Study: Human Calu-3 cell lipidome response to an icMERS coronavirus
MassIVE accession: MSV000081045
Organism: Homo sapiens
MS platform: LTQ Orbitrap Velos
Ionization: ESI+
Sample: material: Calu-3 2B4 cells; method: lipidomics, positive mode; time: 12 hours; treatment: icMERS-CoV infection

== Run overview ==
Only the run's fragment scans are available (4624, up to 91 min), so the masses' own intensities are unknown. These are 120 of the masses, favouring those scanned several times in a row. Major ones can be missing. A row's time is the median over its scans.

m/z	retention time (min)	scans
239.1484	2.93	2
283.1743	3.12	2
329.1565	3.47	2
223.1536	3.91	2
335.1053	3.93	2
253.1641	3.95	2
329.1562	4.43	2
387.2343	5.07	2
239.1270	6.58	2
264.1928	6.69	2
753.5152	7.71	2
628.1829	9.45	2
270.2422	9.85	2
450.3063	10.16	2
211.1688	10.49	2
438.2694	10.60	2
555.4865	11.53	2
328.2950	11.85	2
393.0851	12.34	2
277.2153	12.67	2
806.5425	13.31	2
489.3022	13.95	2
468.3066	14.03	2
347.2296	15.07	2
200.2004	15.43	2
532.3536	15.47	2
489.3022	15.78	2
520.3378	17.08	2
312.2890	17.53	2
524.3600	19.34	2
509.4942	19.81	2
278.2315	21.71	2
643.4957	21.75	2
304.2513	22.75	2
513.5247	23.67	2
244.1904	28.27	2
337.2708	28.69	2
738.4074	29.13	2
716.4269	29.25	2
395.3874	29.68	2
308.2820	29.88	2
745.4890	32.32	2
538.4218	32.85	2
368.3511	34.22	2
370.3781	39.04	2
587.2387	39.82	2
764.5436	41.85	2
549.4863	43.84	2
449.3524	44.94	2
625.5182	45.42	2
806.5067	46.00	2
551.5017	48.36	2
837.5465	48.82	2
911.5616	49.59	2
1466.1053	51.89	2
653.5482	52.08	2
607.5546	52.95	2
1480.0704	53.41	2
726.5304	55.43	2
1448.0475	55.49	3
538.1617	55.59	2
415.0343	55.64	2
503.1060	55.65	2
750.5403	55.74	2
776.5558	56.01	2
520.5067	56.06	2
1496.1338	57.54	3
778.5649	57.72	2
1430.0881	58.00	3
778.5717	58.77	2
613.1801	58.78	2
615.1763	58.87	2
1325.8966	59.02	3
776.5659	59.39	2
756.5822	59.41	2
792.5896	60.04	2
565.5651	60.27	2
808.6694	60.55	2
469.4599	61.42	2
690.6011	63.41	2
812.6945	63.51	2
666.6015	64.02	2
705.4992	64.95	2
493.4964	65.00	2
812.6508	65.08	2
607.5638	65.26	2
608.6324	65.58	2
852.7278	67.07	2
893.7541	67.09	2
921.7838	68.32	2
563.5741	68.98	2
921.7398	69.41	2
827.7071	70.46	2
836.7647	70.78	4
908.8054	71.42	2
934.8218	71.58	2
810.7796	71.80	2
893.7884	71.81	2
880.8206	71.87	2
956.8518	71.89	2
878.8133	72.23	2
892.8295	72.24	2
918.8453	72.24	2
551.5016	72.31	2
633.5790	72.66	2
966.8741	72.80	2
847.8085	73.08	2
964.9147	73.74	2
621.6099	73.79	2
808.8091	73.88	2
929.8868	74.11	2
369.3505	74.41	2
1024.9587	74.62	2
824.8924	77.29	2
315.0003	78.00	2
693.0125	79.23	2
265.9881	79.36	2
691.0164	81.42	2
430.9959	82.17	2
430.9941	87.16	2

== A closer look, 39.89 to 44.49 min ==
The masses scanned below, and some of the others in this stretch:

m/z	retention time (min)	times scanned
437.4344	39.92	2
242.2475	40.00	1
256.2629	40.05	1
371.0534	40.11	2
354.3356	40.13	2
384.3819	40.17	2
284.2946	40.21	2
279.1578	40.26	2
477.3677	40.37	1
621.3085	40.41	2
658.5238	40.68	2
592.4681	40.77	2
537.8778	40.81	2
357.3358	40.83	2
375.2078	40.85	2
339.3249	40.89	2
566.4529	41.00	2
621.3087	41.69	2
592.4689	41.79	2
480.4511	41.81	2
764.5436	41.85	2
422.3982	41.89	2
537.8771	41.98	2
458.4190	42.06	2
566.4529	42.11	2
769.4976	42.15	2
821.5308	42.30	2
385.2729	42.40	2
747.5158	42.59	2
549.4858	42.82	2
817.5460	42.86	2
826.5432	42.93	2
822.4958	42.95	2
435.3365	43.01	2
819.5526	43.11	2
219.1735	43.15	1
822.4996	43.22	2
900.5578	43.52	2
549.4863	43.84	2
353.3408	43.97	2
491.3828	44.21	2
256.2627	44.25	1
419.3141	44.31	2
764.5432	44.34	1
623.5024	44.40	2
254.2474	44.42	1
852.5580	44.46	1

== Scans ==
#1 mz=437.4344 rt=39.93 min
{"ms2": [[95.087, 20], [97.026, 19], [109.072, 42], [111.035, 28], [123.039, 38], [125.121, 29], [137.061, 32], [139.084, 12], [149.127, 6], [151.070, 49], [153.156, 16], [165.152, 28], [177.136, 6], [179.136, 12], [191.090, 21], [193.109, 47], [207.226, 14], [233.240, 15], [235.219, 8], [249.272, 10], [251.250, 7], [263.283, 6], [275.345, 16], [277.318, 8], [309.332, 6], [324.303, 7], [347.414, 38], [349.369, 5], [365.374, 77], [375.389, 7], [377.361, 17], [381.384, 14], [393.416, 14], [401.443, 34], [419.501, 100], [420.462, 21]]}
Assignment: Composition C29H57O2+; not identified further. A better scan would help confirm this. Some main peaks are unassigned, so the spectrum may be mixed.

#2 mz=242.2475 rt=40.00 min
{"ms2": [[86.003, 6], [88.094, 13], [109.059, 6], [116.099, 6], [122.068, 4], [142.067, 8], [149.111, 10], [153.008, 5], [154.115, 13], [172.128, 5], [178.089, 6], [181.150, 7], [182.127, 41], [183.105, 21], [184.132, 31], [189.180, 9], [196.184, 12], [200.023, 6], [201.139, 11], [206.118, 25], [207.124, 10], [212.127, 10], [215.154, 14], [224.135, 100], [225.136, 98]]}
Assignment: Best ion formula, uncertain: C15H32NO+. A better scan would help confirm this. Some main peaks are unassigned, so the spectrum may be mixed.

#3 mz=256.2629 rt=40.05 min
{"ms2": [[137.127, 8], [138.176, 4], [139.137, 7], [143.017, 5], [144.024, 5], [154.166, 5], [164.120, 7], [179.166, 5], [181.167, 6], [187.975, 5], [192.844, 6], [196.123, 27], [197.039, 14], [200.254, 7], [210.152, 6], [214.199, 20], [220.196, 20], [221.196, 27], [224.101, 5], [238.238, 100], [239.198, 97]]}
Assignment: Best ion formula, uncertain: C16H34NO+. Some main peaks are unassigned, so the spectrum may be mixed.

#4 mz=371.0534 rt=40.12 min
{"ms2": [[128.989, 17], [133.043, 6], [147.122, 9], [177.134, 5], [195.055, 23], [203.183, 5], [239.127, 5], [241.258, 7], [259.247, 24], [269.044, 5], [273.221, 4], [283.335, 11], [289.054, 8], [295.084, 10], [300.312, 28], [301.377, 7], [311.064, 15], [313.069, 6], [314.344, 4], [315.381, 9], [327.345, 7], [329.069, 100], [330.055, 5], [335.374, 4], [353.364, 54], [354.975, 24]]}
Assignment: Reads as metal adduct ion. A better scan would help confirm this.

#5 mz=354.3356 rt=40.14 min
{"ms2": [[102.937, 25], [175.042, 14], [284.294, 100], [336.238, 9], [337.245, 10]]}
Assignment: Best ion formula, uncertain: C22H44NO2+.

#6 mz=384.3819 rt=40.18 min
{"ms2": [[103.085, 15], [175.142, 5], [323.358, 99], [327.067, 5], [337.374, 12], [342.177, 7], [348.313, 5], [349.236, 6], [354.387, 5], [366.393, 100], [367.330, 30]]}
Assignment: Best ion formula, uncertain: C24H50NO2+. A better scan would help confirm this. Some main peaks are unassigned, so the spectrum may be mixed.

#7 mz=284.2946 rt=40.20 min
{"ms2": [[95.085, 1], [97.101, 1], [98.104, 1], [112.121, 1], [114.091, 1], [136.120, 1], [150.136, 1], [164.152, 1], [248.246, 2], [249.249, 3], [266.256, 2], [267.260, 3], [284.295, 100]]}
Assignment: Best ion formula, uncertain: C18H38NO+.

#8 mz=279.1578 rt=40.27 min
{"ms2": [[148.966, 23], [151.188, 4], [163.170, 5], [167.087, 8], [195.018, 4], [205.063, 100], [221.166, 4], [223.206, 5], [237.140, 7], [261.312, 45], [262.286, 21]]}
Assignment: Composition C16H23O4+; not identified further. A better scan would help confirm this. Some main peaks are unassigned, so the spectrum may be mixed.

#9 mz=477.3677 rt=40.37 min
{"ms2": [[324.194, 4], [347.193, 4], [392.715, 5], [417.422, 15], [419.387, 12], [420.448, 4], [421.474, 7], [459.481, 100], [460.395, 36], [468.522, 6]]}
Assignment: Best ion formula, uncertain: C28H49N2O4+. A better scan would help confirm this.

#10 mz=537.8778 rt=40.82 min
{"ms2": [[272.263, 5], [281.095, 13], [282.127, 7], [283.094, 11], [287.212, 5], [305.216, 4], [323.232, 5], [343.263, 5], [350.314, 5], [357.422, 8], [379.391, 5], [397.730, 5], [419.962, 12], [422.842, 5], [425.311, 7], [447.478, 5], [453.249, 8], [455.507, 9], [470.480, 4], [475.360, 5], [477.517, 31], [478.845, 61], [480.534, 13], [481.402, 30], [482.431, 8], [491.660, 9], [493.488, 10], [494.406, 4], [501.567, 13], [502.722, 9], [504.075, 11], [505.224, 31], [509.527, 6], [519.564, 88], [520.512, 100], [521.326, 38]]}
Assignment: Reads as inorganic or metal-containing ion. A better scan would help confirm this.

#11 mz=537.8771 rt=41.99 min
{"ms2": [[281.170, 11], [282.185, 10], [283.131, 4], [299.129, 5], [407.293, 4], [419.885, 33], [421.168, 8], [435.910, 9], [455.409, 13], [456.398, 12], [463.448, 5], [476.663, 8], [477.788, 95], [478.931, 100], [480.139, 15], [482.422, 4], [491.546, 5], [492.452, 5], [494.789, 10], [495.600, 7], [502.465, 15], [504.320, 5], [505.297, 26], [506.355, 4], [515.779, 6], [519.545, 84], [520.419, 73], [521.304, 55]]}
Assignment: Reads as inorganic or metal-containing ion. A better scan would help confirm this.

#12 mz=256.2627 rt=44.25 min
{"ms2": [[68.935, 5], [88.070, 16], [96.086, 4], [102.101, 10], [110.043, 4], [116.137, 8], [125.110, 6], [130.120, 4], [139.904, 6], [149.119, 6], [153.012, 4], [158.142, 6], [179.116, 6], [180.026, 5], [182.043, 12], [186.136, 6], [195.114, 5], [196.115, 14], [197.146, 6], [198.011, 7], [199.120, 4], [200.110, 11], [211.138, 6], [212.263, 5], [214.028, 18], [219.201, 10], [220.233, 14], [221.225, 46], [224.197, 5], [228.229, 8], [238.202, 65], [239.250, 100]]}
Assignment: Best ion formula, uncertain: C16H34NO+. Some main peaks are unassigned, so the spectrum may be mixed.

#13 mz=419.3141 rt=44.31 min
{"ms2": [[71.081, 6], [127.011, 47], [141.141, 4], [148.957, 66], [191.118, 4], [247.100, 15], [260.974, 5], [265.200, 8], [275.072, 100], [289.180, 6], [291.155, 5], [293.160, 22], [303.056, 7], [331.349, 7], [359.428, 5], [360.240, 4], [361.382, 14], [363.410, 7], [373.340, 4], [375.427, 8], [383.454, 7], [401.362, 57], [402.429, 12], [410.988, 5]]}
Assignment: Best ion formula, uncertain: C26H43O4+. Some main peaks are unassigned, so the spectrum may be mixed.

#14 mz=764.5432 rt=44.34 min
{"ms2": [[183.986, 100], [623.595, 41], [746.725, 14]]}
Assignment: Best ion formula, uncertain: C40H79NO10P+. Another ion of the same compound would help confirm this.

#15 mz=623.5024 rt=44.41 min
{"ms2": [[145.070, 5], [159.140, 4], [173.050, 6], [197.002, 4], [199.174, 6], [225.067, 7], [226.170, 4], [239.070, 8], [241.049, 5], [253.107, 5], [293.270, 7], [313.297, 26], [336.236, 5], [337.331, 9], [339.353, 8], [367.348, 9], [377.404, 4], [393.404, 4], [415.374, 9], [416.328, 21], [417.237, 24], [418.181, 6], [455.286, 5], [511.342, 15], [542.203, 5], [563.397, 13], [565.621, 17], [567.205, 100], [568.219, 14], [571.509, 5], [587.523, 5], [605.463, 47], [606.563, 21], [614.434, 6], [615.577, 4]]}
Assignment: Best ion formula, uncertain: C41H67O4+. A better scan would help confirm this. Some main peaks are unassigned, so the spectrum may be mixed.

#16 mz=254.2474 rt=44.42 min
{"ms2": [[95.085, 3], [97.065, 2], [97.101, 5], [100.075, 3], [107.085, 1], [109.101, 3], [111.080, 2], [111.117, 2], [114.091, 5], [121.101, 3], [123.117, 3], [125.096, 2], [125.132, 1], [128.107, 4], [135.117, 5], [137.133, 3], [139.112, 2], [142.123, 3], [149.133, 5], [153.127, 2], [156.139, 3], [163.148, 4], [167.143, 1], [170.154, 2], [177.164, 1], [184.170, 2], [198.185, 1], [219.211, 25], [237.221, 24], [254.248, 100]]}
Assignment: A weak lead: FA 16:1 amide, C16H31NO, [M+H]+.
Peak assignments: 95.085 C7H11+; 97.065 C6H9O+; 97.101 C7H13+; 100.075 C5H10NO+; 107.085 C8H11+; 109.101 C8H13+; 111.080 C7H11O+; 111.117 C8H15+; 114.091 C6H12NO+; 121.101 C9H13+; 123.117 C9H15+; 125.096 C8H13O+; 125.132 C9H17+; 128.107 C7H14NO+; 135.117 C10H15+; 137.133 C10H17+; 139.112 C9H15O+; 142.123 C8H16NO+; 153.127 C10H17O+; 156.139 C9H18NO+; 167.143 C11H19O+; 170.154 C10H20NO+; 177.164 C13H21+; 184.170 C11H22NO+; 198.185 C12H24NO+; 219.211 C16H27+; 237.221 C16H29O+; 254.248 precursor

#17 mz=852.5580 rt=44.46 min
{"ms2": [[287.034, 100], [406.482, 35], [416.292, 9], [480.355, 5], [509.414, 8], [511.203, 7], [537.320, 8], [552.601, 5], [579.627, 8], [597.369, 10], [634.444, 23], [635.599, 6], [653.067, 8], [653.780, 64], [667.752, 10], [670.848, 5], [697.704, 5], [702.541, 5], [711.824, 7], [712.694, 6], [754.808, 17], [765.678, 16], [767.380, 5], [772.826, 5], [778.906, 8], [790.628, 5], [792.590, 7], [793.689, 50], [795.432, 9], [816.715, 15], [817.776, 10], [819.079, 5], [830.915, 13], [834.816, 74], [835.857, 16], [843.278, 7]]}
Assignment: Best ion formula, uncertain: C43H83NO13P+. Another ion of the same compound would help confirm this. Some main peaks are unassigned, so the spectrum may be mixed.

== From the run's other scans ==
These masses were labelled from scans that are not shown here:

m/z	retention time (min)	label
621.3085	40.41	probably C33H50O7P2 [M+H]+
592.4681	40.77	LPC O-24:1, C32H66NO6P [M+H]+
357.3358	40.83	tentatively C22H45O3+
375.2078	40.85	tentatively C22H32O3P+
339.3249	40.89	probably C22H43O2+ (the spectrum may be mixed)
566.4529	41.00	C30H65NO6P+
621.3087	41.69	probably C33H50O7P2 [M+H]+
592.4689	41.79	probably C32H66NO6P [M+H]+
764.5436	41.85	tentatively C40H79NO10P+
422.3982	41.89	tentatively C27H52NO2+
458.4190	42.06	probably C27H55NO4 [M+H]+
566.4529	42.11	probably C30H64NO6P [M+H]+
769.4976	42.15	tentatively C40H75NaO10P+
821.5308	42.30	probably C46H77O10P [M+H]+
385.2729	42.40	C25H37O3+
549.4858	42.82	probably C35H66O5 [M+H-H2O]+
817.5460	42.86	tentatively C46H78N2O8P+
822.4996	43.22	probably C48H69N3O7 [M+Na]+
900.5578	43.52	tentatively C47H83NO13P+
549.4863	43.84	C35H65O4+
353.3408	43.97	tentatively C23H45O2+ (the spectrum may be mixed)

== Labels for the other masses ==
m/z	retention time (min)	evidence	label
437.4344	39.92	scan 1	probably C29H57O2+ (the spectrum may be mixed)
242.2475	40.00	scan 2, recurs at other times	tentatively C15H32NO+ (the spectrum may be mixed) (perhaps background, or a peak's tail)
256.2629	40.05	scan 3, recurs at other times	tentatively C16H34NO+ (the spectrum may be mixed) (perhaps background, or a peak's tail)
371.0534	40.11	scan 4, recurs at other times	probably a metal adduct ion (perhaps background, or a peak's tail)
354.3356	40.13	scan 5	tentatively C22H44NO2+
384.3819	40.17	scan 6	tentatively C24H50NO2+ (the spectrum may be mixed)
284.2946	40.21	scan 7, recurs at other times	tentatively C18H38NO+ (perhaps background, or a peak's tail)
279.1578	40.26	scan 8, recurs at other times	probably C16H23O4+ (the spectrum may be mixed) (perhaps background, or a peak's tail)
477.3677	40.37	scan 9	tentatively C28H49N2O4+
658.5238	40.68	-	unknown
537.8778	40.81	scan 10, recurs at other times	probably an inorganic or metal-containing ion (perhaps background, or a peak's tail)
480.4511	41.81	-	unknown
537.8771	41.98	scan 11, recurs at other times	probably an inorganic or metal-containing ion (perhaps background, or a peak's tail)
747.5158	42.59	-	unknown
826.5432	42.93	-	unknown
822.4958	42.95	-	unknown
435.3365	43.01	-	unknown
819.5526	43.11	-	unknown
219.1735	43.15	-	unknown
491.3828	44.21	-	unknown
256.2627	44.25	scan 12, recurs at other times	tentatively C16H34NO+ (the spectrum may be mixed) (perhaps background, or a peak's tail)
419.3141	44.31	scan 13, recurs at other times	tentatively C26H43O4+ (the spectrum may be mixed) (perhaps background, or a peak's tail)
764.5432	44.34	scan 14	tentatively C40H79NO10P+
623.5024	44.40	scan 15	tentatively C41H67O4+ (the spectrum may be mixed)
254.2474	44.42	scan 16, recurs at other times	tentatively FA 16:1 amide, C16H31NO [M+H]+ (perhaps background, or a peak's tail)
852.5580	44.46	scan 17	tentatively C43H83NO13P+ (the spectrum may be mixed)